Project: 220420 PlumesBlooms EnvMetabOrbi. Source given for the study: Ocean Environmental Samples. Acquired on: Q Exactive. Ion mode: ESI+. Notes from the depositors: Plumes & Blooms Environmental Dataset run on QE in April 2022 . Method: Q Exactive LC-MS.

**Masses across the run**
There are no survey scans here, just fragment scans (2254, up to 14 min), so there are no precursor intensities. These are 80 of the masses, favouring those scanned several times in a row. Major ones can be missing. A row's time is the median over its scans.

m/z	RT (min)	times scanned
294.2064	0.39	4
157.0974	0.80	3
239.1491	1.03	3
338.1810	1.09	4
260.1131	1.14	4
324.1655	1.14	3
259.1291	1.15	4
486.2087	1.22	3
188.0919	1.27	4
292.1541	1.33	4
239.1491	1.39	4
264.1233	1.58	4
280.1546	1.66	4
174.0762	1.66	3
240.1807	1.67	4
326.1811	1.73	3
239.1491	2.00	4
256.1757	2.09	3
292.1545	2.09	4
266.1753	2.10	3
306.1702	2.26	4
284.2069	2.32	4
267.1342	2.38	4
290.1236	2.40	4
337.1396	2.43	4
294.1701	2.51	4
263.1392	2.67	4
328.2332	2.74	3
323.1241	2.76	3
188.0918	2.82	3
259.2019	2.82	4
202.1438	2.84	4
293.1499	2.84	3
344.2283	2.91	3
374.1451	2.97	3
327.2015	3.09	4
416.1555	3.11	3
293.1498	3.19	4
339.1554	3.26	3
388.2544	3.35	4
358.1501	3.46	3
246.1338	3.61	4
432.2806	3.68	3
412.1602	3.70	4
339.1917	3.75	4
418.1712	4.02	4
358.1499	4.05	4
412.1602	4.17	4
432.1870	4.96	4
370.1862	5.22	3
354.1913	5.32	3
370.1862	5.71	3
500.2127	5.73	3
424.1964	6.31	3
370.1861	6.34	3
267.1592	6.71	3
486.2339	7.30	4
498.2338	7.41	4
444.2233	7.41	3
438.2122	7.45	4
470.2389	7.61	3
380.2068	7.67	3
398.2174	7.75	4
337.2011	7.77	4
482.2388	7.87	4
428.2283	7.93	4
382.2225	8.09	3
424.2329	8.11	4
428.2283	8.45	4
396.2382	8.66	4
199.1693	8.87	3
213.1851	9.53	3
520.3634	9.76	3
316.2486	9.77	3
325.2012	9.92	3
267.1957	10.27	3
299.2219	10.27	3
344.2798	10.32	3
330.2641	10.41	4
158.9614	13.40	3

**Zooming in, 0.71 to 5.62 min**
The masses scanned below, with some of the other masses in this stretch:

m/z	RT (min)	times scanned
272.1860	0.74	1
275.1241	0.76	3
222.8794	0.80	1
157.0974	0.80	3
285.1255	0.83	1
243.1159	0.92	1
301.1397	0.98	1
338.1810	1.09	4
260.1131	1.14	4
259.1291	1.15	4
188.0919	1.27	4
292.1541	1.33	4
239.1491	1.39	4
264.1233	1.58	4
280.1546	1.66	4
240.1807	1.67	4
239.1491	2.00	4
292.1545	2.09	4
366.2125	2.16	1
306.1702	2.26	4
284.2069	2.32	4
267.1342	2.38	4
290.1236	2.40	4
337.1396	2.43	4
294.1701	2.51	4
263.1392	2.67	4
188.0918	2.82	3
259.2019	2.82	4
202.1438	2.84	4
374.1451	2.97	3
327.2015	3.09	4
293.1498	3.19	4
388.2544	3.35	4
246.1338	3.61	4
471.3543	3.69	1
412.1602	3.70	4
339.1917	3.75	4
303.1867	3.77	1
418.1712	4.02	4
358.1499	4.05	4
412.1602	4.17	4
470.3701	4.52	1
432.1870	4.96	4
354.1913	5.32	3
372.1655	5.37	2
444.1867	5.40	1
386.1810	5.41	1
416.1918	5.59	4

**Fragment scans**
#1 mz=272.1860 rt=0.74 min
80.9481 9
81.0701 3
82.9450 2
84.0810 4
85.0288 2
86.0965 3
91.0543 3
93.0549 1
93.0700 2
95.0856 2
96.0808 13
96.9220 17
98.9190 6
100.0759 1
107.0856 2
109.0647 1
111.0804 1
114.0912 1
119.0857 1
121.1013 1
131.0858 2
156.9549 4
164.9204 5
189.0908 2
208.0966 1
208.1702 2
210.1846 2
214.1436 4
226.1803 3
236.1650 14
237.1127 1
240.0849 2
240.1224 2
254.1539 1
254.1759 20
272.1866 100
Ion C14H26NO4+, likely [M+H]+ of C14H25NO4; structure open.
Fragment ions:
  81.0701 = C6H9+
  84.0810 = C5H10N+
  85.0288 = C4H5O2+
  86.0965 = C5H12N+
  91.0543 = C7H7+
  93.0549 = C3H9O3+
  93.0700 = C7H9+
  95.0856 = C7H11+
  96.0808 = C6H10N+
  100.0759 = C5H10NO+
  107.0856 = C8H11+
  109.0647 = C7H9O+
  111.0804 = C7H11O+
  114.0912 = C6H12NO+
  119.0857 = C9H11+
  121.1013 = C9H13+
  131.0858 = C10H11+
  208.1702 = C13H22NO+
  210.1846 = C13H24NO+
  214.1436 = C11H20NO3+
  226.1803 = C13H24NO2+
  236.1650 = C14H22NO2+
  254.1759 = C14H24NO3+
  272.1866 = C14H26NO4+ (precursor)

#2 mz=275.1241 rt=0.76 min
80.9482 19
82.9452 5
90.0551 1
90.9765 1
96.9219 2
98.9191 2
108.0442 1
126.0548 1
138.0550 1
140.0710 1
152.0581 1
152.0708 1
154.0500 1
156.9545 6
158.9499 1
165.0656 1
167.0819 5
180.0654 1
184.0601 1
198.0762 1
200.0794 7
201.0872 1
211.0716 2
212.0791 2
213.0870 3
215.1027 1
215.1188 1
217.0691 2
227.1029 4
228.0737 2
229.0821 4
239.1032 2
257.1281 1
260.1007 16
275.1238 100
Ion C11H19N2O6+, likely [M+H]+ of C11H18N2O6; structure open.
Fragment ions:
  90.0551 = C3H8NO2+
  126.0548 = C6H8NO2+
  140.0710 = C7H10NO2+
  167.0819 = C8H11N2O2+
  184.0601 = C8H10NO4+
  198.0762 = C9H12NO4+
  200.0794 = C8H12N2O4+•
  201.0872 = C8H13N2O4+
  211.0716 = C9H11N2O4+
  213.0870 = C9H13N2O4+
  227.1029 = C10H15N2O4+
  228.0737 = C9H12N2O5+•
  229.0821 = C9H13N2O5+
  239.1032 = C11H15N2O4+
  260.1007 = C10H16N2O6+•
  275.1238 = C11H19N2O6+ (precursor)

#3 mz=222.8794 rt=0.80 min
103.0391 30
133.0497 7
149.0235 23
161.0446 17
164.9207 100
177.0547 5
No annotation.

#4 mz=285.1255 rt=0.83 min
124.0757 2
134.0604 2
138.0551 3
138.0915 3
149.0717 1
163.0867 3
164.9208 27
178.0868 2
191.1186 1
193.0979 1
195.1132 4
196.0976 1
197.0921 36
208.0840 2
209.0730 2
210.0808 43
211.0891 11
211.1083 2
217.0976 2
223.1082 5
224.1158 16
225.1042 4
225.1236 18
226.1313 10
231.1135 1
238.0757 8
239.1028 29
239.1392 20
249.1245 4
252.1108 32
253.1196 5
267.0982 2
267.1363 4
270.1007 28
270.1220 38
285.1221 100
Neutral losses: C2H4O2 to 225.1042. Low-mass fragments fit 138.0915 C8H12NO+, 138.0551 C7H8NO2+.

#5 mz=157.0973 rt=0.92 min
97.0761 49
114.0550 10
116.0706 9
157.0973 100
Ion C7H13N2O2+, likely [M+H]+ of C7H12N2O2; structure open.
Fragment ions:
  97.0761 = C5H9N2+
  114.0550 = C5H8NO2+
  116.0706 = C5H10NO2+
  157.0973 = C7H13N2O2+ (precursor)
Chance of each structure for C7H12N2O2 [M+H]+:
  0.20 methyl 2-methyl-1,4,5,6-tetrahydropyrimidine-6-carboxylate, COC(=O)C1CCN=C(C)N1
  0.80 not listed

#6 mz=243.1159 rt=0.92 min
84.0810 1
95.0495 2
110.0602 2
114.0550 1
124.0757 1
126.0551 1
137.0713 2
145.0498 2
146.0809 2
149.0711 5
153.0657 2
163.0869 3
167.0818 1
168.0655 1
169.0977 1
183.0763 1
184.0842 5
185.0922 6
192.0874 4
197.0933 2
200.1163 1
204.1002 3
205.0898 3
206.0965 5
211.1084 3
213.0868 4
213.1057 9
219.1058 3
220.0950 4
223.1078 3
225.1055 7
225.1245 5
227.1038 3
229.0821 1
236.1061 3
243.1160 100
Neutral losses: H2O to 225.1055, CH2O to 213.1057. Low-mass fragments fit 169.0977 C8H13N2O2+, 167.0818 C8H11N2O2+, 153.0657 C7H9N2O2+, 137.0713 C7H9N2O+, 126.0551 C6H8NO2+, 124.0757 C7H10NO+, 114.0550 C5H8NO2+, 110.0602 C6H8NO+, 95.0495 C6H7O+, 84.0810 C5H10N+.

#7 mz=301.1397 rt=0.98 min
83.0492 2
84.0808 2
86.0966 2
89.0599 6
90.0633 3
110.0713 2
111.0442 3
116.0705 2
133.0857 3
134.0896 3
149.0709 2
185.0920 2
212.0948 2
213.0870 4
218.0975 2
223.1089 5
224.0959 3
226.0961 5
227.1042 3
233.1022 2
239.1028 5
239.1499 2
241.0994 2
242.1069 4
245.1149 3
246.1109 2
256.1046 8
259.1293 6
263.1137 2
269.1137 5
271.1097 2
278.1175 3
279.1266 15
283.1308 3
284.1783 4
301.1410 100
Ion C13H21N2O6+, likely [M+H]+ of C13H20N2O6; structure open.

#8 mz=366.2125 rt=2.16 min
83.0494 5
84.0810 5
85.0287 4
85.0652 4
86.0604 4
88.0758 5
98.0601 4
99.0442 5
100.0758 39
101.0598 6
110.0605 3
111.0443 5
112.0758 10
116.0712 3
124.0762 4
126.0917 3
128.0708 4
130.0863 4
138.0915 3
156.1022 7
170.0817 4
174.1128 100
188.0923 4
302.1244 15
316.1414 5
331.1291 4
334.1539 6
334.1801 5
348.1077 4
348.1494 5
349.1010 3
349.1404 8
Ion C16H32NO8+, likely [M+H]+ of C16H31NO8; structure open.
Fragment ions:
  83.0494 = C5H7O+
  84.0810 = C5H10N+
  85.0287 = C4H5O2+
  88.0758 = C4H10NO+
  98.0601 = C5H8NO+
  99.0442 = C5H7O2+
  100.0758 = C5H10NO+
  101.0598 = C5H9O2+
  111.0443 = C6H7O2+
  112.0758 = C6H10NO+
  128.0708 = C6H10NO2+
  130.0863 = C6H12NO2+
  156.1022 = C8H14NO2+
  174.1128 = C8H16NO3+

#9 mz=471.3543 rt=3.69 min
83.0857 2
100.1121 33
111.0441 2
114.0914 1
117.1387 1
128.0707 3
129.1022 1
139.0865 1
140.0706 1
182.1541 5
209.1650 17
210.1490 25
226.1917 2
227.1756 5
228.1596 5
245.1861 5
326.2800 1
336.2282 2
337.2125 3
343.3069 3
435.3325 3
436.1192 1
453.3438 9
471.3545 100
[M+H]+ of C24H46N4O5; a weak lead is NCCCCCCNC(=O)CCCCC(=O)NCCCCCCNC(=O)CCCCC(=O)O or something close to it.
Fragment ions:
  83.0857 = C6H11+
  100.1121 = C6H14N+
  111.0441 = C6H7O2+
  117.1387 = C6H17N2+
  128.0707 = C6H10NO2+
  139.0865 = C7H11N2O+
  182.1541 = C11H20NO+
  209.1650 = C12H21N2O+
  210.1490 = C12H20NO2+
  226.1917 = C12H24N3O+
  227.1756 = C12H23N2O2+
  228.1596 = C12H22NO3+
  245.1861 = C12H25N2O3+
  326.2800 = C18H36N3O2+
  343.3069 = C18H39N4O2+
  435.3325 = C24H43N4O3+
  453.3438 = C24H45N4O4+
  471.3545 = C24H47N4O5+ (precursor)
Chance of each structure for C24H46N4O5 [M+H]+:
  0.40 NCCCCCCNC(=O)CCCCC(=O)NCCCCCCNC(=O)CCCCC(=O)O
  0.60 not listed

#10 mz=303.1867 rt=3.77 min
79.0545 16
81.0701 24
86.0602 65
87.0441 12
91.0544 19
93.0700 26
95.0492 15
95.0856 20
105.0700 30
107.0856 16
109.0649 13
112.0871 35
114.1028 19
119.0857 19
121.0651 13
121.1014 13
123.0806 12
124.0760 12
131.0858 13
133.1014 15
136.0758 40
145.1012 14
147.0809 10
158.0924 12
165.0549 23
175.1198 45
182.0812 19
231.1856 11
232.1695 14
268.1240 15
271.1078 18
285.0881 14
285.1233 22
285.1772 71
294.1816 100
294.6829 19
Neutral losses: H2O to 285.1772. Low-mass fragments fit 158.0924 C6H12N3O2+, 145.1012 C11H13+, 133.1014 C10H13+, 131.0858 C10H11+, 124.0760 C7H10NO+, 121.1014 C9H13+, 119.0857 C9H11+, 114.1028 C5H12N3+, 112.0871 C5H10N3+, 107.0856 C8H11+, 105.0700 C8H9+, 95.0856 C7H11+, 95.0492 C6H7O+, 93.0700 C7H9+, 91.0544 C7H7+, 87.0441 C4H7O2+, 86.0602 C4H8NO+, 81.0701 C6H9+, 79.0545 C6H7+.

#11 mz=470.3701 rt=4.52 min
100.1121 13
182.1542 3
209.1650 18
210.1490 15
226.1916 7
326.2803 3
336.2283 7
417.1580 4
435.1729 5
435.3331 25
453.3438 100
Tentatively O=C1CCCCC(=O)NCCCCCCNC(=O)CCCCC(=O)NCCCCCCN1 (C24H44N4O4, [M+NH4]+).
Fragment ions:
  100.1121 = C6H14N+
  209.1650 = C12H21N2O+
  210.1490 = C12H20NO2+
  226.1916 = C12H24N3O+
  435.3331 = C24H43N4O3+
  453.3438 = C24H45N4O4+
Chance of each structure for C24H44N4O4 [M+NH4]+:
  0.66 O=C1CCCCC(=O)NCCCCCCNC(=O)CCCCC(=O)NCCCCCCN1
  0.34 not listed

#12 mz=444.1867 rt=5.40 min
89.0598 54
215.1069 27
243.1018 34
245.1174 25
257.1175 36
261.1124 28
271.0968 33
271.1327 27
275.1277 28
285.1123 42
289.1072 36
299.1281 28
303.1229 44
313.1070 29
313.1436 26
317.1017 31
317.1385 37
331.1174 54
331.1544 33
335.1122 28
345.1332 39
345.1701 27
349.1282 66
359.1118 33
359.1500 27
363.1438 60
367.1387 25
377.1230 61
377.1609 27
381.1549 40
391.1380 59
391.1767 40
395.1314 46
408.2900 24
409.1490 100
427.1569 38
Ion C20H30NO10+, likely [M+NH4]+ of C20H26O10; structure open.
Fragment ions:
  89.0598 = C4H9O2+
  215.1069 = C14H15O2+
  243.1018 = C15H15O3+
  245.1174 = C15H17O3+
  261.1124 = C15H17O4+
  271.1327 = C17H19O3+
  275.1277 = C16H19O4+
  285.1123 = C17H17O4+
  299.1281 = C18H19O4+
  303.1229 = C17H19O5+
  313.1070 = C18H17O5+
  313.1436 = C19H21O4+
  317.1017 = C17H17O6+
  317.1385 = C18H21O5+
  331.1174 = C18H19O6+
  331.1544 = C19H23O5+
  335.1122 = C17H19O7+
  345.1332 = C19H21O6+
  349.1282 = C18H21O7+
  359.1118 = C19H19O7+
  363.1438 = C19H23O7+
  367.1387 = C18H23O8+
  377.1230 = C19H21O8+
  381.1549 = C19H25O8+
  391.1380 = C20H23O8+
  409.1490 = C20H25O9+

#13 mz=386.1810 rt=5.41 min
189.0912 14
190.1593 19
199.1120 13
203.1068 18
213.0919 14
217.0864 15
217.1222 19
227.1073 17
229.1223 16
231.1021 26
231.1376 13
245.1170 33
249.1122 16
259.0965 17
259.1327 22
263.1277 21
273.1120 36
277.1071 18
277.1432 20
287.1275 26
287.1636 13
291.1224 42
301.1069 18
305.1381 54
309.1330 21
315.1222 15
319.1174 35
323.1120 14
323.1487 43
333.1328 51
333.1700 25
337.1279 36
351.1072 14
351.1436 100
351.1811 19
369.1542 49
Ion C18H28NO8+, likely [M+NH4]+ of C18H24O8; structure open.
Fragment ions:
  189.0912 = C12H13O2+
  190.1593 = C13H20N+
  199.1120 = C14H15O+
  203.1068 = C13H15O2+
  217.1222 = C14H17O2+
  227.1073 = C15H15O2+
  229.1223 = C15H17O2+
  231.1376 = C15H19O2+
  245.1170 = C15H17O3+
  249.1122 = C14H17O4+
  259.0965 = C15H15O4+
  259.1327 = C16H19O3+
  263.1277 = C15H19O4+
  273.1120 = C16H17O4+
  277.1071 = C15H17O5+
  277.1432 = C16H21O4+
  287.1275 = C17H19O4+
  291.1224 = C16H19O5+
  301.1069 = C17H17O5+
  305.1381 = C17H21O5+
  309.1330 = C16H21O6+
  315.1222 = C18H19O5+
  319.1174 = C17H19O6+
  323.1120 = C16H19O7+
  323.1487 = C17H23O6+
  333.1328 = C18H21O6+
  337.1279 = C17H21O7+
  351.1436 = C18H23O7+
  369.1542 = C18H25O8+

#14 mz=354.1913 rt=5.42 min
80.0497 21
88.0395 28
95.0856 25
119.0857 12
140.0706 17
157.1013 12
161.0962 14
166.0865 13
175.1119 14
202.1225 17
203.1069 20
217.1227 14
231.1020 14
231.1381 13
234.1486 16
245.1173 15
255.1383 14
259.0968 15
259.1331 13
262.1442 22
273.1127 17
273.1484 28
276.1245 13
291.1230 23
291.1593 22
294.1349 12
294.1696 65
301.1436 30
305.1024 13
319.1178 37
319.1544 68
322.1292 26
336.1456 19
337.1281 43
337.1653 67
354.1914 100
The ion is C18H28NO6+.
Fragment ions:
  95.0856 = C7H11+
  119.0857 = C9H11+
  157.1013 = C12H13+
  161.0962 = C11H13O+
  166.0865 = C9H12NO2+
  175.1119 = C12H15O+
  202.1225 = C13H16NO+
  203.1069 = C13H15O2+
  217.1227 = C14H17O2+
  231.1381 = C15H19O2+
  234.1486 = C14H20NO2+
  245.1173 = C15H17O3+
  255.1383 = C17H19O2+
  259.0968 = C15H15O4+
  259.1331 = C16H19O3+
  262.1442 = C15H20NO3+
  273.1127 = C16H17O4+
  273.1484 = C17H21O3+
  291.1230 = C16H19O5+
  291.1593 = C17H23O4+
  294.1349 = C15H20NO5+
  294.1696 = C16H24NO4+
  301.1436 = C18H21O4+
  319.1544 = C18H23O5+
  337.1653 = C18H25O6+
  354.1914 = C18H28NO6+ (precursor)

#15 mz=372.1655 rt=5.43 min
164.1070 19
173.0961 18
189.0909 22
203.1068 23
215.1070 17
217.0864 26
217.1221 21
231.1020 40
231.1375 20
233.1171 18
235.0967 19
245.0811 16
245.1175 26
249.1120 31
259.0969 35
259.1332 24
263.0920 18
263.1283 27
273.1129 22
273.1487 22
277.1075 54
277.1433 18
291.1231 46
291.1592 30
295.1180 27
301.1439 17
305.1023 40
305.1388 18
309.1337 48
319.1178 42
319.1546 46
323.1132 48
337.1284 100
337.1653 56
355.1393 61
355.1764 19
Ion C17H26NO8+, likely [M+NH4]+ of C17H22O8; structure open.
Fragment ions:
  164.1070 = C10H14NO+
  173.0961 = C12H13O+
  189.0909 = C12H13O2+
  203.1068 = C13H15O2+
  215.1070 = C14H15O2+
  217.1221 = C14H17O2+
  231.1020 = C14H15O3+
  231.1375 = C15H19O2+
  233.1171 = C14H17O3+
  235.0967 = C13H15O4+
  245.0811 = C14H13O4+
  245.1175 = C15H17O3+
  249.1120 = C14H17O4+
  259.0969 = C15H15O4+
  259.1332 = C16H19O3+
  263.0920 = C14H15O5+
  263.1283 = C15H19O4+
  273.1129 = C16H17O4+
  277.1075 = C15H17O5+
  277.1433 = C16H21O4+
  291.1231 = C16H19O5+
  295.1180 = C15H19O6+
  305.1023 = C16H17O6+
  309.1337 = C16H21O6+
  319.1178 = C17H19O6+
  323.1132 = C16H19O7+
  337.1284 = C17H21O7+
  355.1393 = C17H23O8+

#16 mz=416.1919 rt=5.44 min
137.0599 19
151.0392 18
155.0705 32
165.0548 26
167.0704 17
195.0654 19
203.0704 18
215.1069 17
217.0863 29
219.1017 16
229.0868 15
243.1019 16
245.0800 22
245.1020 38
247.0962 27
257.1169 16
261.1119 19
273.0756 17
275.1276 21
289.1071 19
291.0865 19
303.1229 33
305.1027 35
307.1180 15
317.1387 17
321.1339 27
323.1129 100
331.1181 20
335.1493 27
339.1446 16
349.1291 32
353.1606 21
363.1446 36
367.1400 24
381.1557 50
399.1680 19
Ion C19H30NO9+, likely [M+NH4]+ of C19H26O9; structure open.
Fragment ions:
  137.0599 = C8H9O2+
  151.0392 = C8H7O3+
  155.0705 = C8H11O3+
  165.0548 = C9H9O3+
  167.0704 = C9H11O3+
  195.0654 = C10H11O4+
  203.0704 = C12H11O3+
  215.1069 = C14H15O2+
  217.0863 = C13H13O3+
  219.1017 = C13H15O3+
  245.1020 = C11H17O6+
  257.1169 = C16H17O3+
  275.1276 = C16H19O4+
  289.1071 = C16H17O5+
  303.1229 = C17H19O5+
  305.1027 = C16H17O6+
  307.1180 = C16H19O6+
  317.1387 = C18H21O5+
  321.1339 = C17H21O6+
  323.1129 = C16H19O7+
  331.1181 = C18H19O6+
  335.1493 = C18H23O6+
  339.1446 = C17H23O7+
  349.1291 = C18H21O7+
  353.1606 = C18H25O7+
  363.1446 = C19H23O7+
  367.1400 = C18H23O8+
  381.1557 = C19H25O8+

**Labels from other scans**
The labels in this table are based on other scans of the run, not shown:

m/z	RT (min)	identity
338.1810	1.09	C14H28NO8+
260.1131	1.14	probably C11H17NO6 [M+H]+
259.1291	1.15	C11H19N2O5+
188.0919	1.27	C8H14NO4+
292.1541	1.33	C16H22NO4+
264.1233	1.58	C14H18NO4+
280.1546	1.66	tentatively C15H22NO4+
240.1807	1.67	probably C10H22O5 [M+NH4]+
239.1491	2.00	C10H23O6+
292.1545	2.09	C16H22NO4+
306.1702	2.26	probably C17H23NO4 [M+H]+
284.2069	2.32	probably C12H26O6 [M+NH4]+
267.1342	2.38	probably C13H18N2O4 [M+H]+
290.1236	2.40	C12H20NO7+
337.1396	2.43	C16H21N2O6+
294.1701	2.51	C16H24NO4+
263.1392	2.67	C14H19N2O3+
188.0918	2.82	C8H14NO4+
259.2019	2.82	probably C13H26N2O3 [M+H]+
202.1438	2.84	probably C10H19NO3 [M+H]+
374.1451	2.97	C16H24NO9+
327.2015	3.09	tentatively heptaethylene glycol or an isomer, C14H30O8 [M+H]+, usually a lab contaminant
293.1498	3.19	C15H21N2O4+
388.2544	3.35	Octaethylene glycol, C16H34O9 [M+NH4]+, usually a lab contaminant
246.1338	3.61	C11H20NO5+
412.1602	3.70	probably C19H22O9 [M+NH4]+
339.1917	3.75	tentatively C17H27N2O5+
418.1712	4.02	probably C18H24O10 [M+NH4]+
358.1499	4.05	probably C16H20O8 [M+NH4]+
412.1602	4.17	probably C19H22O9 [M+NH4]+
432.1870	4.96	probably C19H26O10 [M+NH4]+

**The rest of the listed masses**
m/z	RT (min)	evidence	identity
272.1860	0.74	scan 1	probably C14H25NO4 [M+H]+
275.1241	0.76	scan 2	probably C11H18N2O6 [M+H]+
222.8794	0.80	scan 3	unassigned
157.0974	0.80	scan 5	probably C7H12N2O2 [M+H]+
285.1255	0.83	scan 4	unassigned
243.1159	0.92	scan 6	unassigned
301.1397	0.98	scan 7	probably C13H20N2O6 [M+H]+
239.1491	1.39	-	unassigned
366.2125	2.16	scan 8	probably C16H31NO8 [M+H]+
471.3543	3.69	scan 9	tentatively NCCCCCCNC(=O)CCCCC(=O)NCCCCCCNC(=O)CCCCC(=O)O or an isomer, C24H46N4O5 [M+H]+, usually a lab contaminant
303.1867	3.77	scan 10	unassigned
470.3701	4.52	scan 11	tentatively O=C1CCCCC(=O)NCCCCCCNC(=O)CCCCC(=O)NCCCCCCN1, C24H44N4O4 [M+NH4]+, usually a lab contaminant
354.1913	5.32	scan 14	C18H28NO6+
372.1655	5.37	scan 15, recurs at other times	probably C17H22O8 [M+NH4]+ (perhaps background, or a peak's tail)
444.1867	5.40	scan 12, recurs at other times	probably C20H26O10 [M+NH4]+ (perhaps background, or a peak's tail)
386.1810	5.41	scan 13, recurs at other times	probably C18H24O8 [M+NH4]+ (perhaps background, or a peak's tail)
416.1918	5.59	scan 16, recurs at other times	probably C19H26O9 [M+NH4]+ (perhaps background, or a peak's tail)